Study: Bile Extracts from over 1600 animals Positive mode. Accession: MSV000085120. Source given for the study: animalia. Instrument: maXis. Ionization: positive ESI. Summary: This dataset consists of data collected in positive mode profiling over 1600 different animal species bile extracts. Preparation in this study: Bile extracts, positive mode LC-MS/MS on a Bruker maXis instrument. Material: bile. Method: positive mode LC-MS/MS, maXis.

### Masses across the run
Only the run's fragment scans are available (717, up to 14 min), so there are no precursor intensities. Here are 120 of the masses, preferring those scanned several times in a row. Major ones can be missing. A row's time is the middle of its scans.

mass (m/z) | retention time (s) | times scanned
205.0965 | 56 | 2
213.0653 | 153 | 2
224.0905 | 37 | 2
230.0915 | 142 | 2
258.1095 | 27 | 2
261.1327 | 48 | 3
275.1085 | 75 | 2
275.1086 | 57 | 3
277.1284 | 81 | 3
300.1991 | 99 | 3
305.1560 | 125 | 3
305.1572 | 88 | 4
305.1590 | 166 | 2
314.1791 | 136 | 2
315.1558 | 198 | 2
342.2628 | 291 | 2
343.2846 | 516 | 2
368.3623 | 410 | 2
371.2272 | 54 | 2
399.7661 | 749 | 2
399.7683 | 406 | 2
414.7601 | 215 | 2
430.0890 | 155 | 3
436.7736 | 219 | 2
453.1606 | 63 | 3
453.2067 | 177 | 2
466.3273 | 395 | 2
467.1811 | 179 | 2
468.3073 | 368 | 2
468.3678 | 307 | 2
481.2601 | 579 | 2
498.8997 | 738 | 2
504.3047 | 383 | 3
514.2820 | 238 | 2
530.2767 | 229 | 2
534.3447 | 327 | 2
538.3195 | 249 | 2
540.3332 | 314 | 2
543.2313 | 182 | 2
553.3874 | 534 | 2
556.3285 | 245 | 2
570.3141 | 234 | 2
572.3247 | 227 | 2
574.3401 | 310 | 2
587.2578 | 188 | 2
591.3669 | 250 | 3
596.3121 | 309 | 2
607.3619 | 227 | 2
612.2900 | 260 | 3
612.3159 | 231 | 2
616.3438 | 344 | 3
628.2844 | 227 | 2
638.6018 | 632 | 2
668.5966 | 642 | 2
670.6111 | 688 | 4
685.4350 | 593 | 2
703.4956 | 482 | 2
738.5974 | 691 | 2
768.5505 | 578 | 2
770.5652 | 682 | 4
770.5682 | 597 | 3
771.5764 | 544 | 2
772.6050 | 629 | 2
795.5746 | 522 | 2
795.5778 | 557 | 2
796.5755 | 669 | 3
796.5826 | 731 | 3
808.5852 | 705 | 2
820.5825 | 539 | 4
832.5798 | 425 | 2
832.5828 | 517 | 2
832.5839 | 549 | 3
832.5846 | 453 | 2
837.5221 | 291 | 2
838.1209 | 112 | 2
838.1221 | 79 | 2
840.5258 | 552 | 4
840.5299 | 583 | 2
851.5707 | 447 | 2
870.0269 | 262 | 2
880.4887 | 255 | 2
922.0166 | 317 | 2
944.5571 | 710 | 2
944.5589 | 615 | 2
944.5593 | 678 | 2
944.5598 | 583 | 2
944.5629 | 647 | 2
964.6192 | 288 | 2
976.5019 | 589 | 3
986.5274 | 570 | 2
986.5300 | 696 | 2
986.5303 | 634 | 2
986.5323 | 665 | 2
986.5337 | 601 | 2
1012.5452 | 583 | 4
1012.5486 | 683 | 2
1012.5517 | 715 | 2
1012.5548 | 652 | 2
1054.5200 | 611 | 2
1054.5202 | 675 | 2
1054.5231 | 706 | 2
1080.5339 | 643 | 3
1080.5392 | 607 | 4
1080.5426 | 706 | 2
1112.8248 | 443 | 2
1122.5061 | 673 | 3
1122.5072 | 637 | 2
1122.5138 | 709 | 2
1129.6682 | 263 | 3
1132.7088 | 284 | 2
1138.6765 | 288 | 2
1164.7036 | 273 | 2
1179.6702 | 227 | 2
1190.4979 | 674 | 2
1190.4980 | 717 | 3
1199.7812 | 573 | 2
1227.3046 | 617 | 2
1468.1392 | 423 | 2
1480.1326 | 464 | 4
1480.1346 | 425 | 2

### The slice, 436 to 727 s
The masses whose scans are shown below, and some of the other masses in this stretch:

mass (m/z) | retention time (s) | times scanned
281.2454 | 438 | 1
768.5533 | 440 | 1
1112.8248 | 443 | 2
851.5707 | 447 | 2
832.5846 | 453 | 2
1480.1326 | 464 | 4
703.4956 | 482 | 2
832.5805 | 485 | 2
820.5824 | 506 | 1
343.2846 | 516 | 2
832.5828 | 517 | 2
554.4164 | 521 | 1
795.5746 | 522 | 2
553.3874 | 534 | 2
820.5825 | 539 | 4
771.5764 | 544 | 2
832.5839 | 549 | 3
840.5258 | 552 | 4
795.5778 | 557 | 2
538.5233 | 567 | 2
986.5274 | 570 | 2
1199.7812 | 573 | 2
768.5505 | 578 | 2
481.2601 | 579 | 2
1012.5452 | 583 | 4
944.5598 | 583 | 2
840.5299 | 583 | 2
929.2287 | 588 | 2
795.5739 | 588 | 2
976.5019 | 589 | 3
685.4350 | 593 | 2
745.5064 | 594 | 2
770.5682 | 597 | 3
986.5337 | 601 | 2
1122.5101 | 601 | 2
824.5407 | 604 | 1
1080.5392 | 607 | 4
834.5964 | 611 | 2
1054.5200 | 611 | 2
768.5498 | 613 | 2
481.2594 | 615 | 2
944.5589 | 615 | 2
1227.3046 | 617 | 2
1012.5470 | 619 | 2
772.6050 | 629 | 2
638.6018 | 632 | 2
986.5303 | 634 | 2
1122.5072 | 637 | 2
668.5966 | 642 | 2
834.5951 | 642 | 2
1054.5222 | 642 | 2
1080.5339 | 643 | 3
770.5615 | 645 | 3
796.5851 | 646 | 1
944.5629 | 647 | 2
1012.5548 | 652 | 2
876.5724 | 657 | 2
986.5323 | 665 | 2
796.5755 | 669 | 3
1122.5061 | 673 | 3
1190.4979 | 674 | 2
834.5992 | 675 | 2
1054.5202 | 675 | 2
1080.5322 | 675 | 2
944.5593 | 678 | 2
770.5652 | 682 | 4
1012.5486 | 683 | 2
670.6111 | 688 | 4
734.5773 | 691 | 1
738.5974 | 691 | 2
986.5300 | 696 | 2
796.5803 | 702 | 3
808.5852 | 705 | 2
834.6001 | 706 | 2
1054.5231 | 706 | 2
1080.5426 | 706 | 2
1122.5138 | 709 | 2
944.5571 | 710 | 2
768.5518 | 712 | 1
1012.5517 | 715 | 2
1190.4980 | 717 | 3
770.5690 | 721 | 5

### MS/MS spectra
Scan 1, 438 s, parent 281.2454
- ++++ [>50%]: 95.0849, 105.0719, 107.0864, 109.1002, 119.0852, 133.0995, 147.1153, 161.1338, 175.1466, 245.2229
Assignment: Ion formula C18H33O2+; adduct and structure open. This scan alone may not settle the call.

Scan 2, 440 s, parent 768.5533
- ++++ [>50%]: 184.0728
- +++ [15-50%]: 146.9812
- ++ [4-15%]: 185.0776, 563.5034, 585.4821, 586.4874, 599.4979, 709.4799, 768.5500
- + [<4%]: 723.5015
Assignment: Best ion formula, uncertain: C43H79NO8P+.
Peaks: 184.0728 C5H15NO4P+; 563.5034 C36H67O4+; 709.4799 C40H70O8P+ loss of C3H9N; 768.5500 C43H79NO8P+ (precursor)

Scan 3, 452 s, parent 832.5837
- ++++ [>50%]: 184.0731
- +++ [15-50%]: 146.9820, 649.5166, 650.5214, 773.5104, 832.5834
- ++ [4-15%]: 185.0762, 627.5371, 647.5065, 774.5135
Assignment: Best ion formula, uncertain: C46H84NNaO8P+. Estimated probability 0.61.
Peaks: 146.9820 C2H5NaO4P+; 773.5104 C43H75NaO8P+ loss of C3H9N; 832.5834 C46H84NNaO8P+ (precursor)

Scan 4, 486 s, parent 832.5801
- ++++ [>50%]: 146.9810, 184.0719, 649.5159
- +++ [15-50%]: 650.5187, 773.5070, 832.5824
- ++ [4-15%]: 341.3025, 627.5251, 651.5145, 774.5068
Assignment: Best ion formula, uncertain: C46H84NNaO8P+. Estimated probability 0.61.
Peaks: 146.9810 C2H5NaO4P+; 341.3025 C21H41O3+; 773.5070 C43H75NaO8P+ loss of C3H9N; 832.5824 C46H84NNaO8P+ (precursor)

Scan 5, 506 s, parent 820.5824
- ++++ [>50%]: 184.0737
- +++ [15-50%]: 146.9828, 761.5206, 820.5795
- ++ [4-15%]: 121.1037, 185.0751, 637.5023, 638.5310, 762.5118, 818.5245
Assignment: Best ion formula, uncertain: C47H83NO8P+.
Peaks: 146.9828 C4H4O4P+; 184.0737 C5H15NO4P+; 820.5795 C47H83NO8P+ (precursor)

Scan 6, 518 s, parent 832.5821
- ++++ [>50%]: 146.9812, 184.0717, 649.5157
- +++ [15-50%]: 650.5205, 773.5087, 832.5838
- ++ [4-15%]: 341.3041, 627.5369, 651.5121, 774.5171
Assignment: Best ion formula, uncertain: C46H84NNaO8P+. Estimated probability 0.61. Likely class: Glycerophospholipids.
Peaks: 146.9812 C2H5NaO4P+; 184.0717 C10H11NNaO+; 341.3041 C21H41O3+; 773.5087 C43H75NaO8P+ loss of C3H9N; 774.5171 C43H76NaO8P+•; 832.5838 C46H84NNaO8P+ (precursor)

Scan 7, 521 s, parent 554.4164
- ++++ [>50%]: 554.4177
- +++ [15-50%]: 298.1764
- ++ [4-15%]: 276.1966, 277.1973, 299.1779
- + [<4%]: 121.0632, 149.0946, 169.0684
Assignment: C33H57NNaO4+; most likely C33H57NO4 as [M+Na]+. No structure assigned. This ion alone may not settle the call. Estimated probability 0.85.
Peaks: 298.1764 C17H25NNaO2+; 554.4177 C33H57NNaO4+ (precursor)

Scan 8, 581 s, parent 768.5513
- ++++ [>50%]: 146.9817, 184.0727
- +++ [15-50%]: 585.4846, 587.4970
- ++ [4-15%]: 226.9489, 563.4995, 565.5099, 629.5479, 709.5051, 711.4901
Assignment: Best ion formula, uncertain: C43H79NO8P+.
Peaks: 184.0727 C5H15NO4P+; 563.4995 C36H67O4+; 585.4846 C38H65O4+; 629.5479 C41H73O4+; 709.5051 C40H72NO7P+•

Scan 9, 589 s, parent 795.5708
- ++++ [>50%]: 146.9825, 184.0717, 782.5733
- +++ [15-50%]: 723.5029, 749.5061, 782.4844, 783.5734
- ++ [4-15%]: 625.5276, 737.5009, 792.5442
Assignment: Best ion formula, uncertain: C45H81NO8P+. The selected precursor is its M+1 isotope peak.

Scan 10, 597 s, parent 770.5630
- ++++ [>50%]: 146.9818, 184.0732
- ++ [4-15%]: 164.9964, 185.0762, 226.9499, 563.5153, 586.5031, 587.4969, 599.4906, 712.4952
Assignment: Best ion formula, uncertain: C43H81NO8P+.
Peaks: 184.0732 C5H15NO4P+

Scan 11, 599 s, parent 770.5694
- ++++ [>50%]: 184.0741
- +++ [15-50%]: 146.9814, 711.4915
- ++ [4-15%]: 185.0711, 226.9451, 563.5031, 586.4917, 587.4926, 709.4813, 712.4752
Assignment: Best ion formula, uncertain: C43H81NO8P+. This scan alone may not settle the call.

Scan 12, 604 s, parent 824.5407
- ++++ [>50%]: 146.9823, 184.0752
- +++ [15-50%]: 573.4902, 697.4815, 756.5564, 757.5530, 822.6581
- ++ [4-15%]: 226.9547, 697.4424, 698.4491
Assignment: Best ion formula, uncertain: C45H79NO10P+.

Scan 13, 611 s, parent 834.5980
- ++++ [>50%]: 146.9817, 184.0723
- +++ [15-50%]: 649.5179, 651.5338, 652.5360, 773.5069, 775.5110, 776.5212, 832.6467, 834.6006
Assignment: Best ion formula, uncertain: C48H85NO8P+.

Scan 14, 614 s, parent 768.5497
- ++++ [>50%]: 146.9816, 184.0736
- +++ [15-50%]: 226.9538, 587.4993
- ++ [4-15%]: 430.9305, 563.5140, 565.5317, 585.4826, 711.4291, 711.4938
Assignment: Best ion formula, uncertain: C43H79NO8P+. Much of the strong signal is not assigned to this ion.

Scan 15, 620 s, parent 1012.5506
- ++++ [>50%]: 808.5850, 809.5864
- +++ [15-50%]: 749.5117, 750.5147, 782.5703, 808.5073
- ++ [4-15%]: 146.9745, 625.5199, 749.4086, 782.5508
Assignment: C53H84NNaO14P+; most likely C53H84NO14P as [M+Na]+. No structure assigned. This scan alone may not settle the call. Estimated probability 0.80.
Structure candidates for C53H84NO14P [M+Na]+, most likely first: Ridaforolimus, COC1CC2CCC(C)C(O)(O2)C(=O)C(=O)N2CCCCC2C(=O)OC(C(C)CC2CCC(OP(C)(C)=O)C(OC)C2)CC(=O)C(C)C=C(C)C(O)C(OC)C(=O)C(C)CC(C)C=CC=CC=C1C (0.34); COC1CC2CCC(C)C(O)(O2)C(=O)C(=O)N2CCCCC2C(=O)OC(C(C)CC2CCC(OP(C)(C)=O)C(OC)C2)CC(=O)C(C)=CC(C)C(O)C(OC)C(=O)C(C)CC(C)C=CC=CC=C1C (0.05); COC1CC2CCC(C)C(O)(O2)C(=O)C(=O)N2CCCCC2C(=O)OC(CCCC2CCC(OP(C)(C)=O)C(OC)C2)CC(=O)C(C)C=C(C)C(O)C(OC)C(=O)C(C)CC(C)C=CC=CC=C1C (0.04); COC1CC2CCC(C)C(O)(O2)C(=O)C(=O)N2CCCCC2C(=O)OC(C(C)CCOC2CCC(OP(C)(C)=O)CC2)CC(=O)C(C)C=C(C)C(O)C(OC)C(=O)C(C)CC(C)C=CC=CC=C1C (0.04); none of these (0.53)
Peaks: 808.5850 C51H79NNaO5+

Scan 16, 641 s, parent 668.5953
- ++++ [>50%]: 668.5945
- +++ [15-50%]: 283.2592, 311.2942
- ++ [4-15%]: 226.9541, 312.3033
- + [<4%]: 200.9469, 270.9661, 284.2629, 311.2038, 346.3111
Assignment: Best ion formula, uncertain: C44H78NO3+. This scan alone may not settle the call. Estimated probability 0.71.
Peaks: 311.2942 C20H39O2+; 668.5945 C44H78NO3+ (precursor)

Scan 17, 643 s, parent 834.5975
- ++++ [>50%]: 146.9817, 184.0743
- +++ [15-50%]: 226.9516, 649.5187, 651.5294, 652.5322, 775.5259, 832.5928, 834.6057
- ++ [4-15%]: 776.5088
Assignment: Best ion formula, uncertain: C48H85NO8P+. Estimated probability 0.85. Likely class: Glycerophospholipids.
Peaks: 649.5187 C43H69O4+; 775.5259 C45H76O8P+ loss of C3H9N; 834.6057 C48H85NO8P+ (precursor)

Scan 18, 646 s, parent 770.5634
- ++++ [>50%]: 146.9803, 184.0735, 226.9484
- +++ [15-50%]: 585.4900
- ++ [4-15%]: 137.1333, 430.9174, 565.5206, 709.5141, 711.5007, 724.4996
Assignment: Best ion formula, uncertain: C43H81NO8P+.

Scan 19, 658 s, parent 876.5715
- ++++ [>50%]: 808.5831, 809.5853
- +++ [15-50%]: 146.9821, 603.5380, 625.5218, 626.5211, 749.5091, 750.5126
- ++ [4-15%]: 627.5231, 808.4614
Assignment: Best ion formula, uncertain: C47H84NNaO10P+. This ion alone may not settle the call. Estimated probability 0.53.
Peaks: 146.9821 C2H5NaO4P+; 603.5380 C42H69NO+•; 626.5211 C35H74NNaO4P+

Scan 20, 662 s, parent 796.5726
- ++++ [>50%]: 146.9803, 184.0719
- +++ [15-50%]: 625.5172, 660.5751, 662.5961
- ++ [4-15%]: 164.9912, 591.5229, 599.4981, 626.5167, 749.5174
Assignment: Best ion formula, uncertain: C45H81NO8P+. The selected precursor is its M+2 isotope peak.

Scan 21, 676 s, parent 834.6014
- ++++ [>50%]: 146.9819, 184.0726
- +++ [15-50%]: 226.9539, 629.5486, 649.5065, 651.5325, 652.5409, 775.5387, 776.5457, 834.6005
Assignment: Best ion formula, uncertain: C48H85NO8P+. This scan alone may not settle the call.

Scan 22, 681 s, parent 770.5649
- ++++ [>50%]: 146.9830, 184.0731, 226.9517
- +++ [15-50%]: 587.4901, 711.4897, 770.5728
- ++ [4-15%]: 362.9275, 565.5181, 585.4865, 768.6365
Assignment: C43H81NO8P+; most likely C43H80NO8P as [M+H]+. No structure assigned. Estimated probability 0.77. Likely class: Glycerophospholipids.
Peaks: 146.9830 C4H4O4P+; 184.0731 C5H15NO4P+; 565.5181 C36H69O4+; 585.4865 C38H65O4+; 587.4901 C37H65NO4+•; 770.5728 C43H81NO8P+ (precursor)

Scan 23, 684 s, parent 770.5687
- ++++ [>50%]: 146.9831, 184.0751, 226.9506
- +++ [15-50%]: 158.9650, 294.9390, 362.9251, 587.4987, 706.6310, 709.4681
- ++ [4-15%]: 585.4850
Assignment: Best ion formula, uncertain: C43H81NO8P+. Estimated probability 0.56.
Peaks: 146.9831 C4H4O4P+; 184.0751 C12H10NO+; 585.4850 C38H65O4+; 587.4987 C38H67O4+

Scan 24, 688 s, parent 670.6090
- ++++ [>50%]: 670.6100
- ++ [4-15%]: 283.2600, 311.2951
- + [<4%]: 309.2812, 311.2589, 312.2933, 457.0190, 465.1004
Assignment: Best ion formula, uncertain: C44H80NO3+. This scan alone may not settle the call.

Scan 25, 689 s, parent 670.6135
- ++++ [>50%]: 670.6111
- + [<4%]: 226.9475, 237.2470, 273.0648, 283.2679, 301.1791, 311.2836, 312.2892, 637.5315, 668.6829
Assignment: Best ion formula, uncertain: C44H80NO3+. This scan alone may not settle the call.

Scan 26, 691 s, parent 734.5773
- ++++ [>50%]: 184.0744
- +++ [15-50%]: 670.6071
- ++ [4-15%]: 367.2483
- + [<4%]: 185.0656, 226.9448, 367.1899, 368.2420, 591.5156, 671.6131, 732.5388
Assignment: Formula candidates: C39H81N3O7P+, score 0.34.

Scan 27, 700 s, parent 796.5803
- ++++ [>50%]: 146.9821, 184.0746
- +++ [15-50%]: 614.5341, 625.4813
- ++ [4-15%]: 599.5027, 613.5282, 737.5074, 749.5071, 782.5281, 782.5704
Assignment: Best ion formula, uncertain: C45H83NO8P+.

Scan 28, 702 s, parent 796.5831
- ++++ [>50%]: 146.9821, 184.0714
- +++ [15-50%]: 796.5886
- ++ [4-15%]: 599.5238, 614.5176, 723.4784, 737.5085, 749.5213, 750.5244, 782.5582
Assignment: Best ion formula, uncertain: C45H83NO8P+. Much of the strong signal is not assigned to this ion.

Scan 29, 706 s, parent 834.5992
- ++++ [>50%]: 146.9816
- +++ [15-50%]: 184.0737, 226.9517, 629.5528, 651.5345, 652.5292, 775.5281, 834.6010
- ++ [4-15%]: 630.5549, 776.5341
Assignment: Best ion formula, uncertain: C48H85NO8P+. Estimated probability 0.76. Likely class: Glycerophospholipids. This scan alone may not settle the call.
Peaks: 184.0737 C5H15NO4P+; 629.5528 C44H71NO+•; 630.5549 C37H77NO4P+; 651.5345 C43H71O4+; 652.5292 C42H70NO4+; 775.5281 C45H76O8P+ loss of C3H9N; 776.5341 C45H77O8P+•; 834.6010 C48H85NO8P+ (precursor)

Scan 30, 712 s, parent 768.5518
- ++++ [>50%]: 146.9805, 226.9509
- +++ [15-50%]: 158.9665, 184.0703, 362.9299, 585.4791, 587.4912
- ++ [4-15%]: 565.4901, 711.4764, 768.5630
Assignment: Best ion formula, uncertain: C43H79NO8P+.

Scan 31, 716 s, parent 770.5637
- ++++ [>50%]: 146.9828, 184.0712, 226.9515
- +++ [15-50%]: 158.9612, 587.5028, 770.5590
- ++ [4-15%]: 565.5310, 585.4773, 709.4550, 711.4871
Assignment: Best ion formula, uncertain: C43H81NO8P+. This scan alone may not settle the call.

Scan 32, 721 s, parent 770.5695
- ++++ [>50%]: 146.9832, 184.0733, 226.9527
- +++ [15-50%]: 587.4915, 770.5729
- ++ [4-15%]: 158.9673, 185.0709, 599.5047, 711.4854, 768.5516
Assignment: Best ion formula, uncertain: C43H81NO8P+.
Peaks: 146.9832 C4H4O4P+; 184.0733 C5H15NO4P+; 770.5729 C43H81NO8P+ (precursor)

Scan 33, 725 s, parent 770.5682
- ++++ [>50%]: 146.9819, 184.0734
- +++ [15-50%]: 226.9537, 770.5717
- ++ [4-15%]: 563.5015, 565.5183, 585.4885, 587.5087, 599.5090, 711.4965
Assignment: Best ion formula, uncertain: C43H81NO8P+.

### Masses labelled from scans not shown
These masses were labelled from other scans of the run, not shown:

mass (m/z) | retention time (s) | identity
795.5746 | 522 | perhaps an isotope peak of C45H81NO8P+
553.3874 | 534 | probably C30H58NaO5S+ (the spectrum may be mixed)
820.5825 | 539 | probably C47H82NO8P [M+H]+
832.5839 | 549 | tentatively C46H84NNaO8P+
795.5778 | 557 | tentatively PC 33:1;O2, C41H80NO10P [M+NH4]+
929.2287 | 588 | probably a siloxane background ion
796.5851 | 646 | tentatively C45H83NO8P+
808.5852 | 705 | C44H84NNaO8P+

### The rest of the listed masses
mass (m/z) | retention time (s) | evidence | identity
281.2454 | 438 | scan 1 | probably C18H33O2+
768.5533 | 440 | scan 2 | tentatively C43H79NO8P+
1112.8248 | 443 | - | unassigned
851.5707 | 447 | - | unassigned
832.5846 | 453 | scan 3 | tentatively C46H84NNaO8P+
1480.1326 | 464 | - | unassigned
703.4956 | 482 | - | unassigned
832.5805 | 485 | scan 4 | tentatively C46H84NNaO8P+
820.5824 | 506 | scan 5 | tentatively C47H83NO8P+
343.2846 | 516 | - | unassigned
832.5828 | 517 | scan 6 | tentatively C46H84NNaO8P+
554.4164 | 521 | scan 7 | probably C33H57NO4 [M+Na]+
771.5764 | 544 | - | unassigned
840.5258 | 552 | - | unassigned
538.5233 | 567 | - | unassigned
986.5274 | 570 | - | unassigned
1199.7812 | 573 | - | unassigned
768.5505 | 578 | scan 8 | tentatively C43H79NO8P+
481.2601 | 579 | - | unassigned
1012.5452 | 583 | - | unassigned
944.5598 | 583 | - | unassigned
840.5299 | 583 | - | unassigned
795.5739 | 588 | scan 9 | perhaps an isotope peak of C45H81NO8P+
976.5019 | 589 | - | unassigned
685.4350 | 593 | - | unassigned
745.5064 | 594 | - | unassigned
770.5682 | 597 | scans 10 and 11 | tentatively C43H81NO8P+
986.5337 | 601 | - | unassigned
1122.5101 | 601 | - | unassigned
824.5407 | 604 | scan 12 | tentatively C45H79NO10P+
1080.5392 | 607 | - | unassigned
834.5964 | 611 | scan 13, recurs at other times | tentatively C48H85NO8P+ (perhaps background, or a peak's tail)
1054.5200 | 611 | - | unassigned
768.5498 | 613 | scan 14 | tentatively C43H79NO8P+ (the spectrum may be mixed)
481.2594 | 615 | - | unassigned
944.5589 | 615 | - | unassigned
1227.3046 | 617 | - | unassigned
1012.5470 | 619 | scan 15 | probably C53H84NO14P [M+Na]+
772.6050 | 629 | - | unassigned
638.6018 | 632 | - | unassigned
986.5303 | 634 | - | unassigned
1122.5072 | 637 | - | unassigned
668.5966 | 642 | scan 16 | tentatively C44H78NO3+
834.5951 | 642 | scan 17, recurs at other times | tentatively C48H85NO8P+ (perhaps background, or a peak's tail)
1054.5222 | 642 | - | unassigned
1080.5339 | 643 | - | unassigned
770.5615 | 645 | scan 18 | tentatively C43H81NO8P+
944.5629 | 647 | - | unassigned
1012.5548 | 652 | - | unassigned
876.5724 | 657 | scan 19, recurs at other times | tentatively C47H84NNaO10P+ (perhaps background, or a peak's tail)
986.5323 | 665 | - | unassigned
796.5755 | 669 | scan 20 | perhaps an isotope peak of C45H81NO8P+
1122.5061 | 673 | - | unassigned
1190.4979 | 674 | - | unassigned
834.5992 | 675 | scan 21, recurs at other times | tentatively C48H85NO8P+ (perhaps background, or a peak's tail)
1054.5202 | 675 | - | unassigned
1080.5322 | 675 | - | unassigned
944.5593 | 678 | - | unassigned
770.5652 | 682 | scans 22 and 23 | probably C43H80NO8P [M+H]+
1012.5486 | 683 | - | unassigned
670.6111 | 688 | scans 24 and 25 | tentatively C44H80NO3+
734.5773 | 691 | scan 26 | unassigned
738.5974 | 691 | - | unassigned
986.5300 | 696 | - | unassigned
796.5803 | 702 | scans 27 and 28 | tentatively C45H83NO8P+
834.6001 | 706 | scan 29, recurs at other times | tentatively C48H85NO8P+ (perhaps background, or a peak's tail)
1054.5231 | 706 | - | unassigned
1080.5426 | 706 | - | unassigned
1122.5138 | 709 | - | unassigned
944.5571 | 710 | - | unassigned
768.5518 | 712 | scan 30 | tentatively C43H79NO8P+
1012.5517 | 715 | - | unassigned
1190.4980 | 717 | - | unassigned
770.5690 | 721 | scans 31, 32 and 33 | tentatively C43H81NO8P+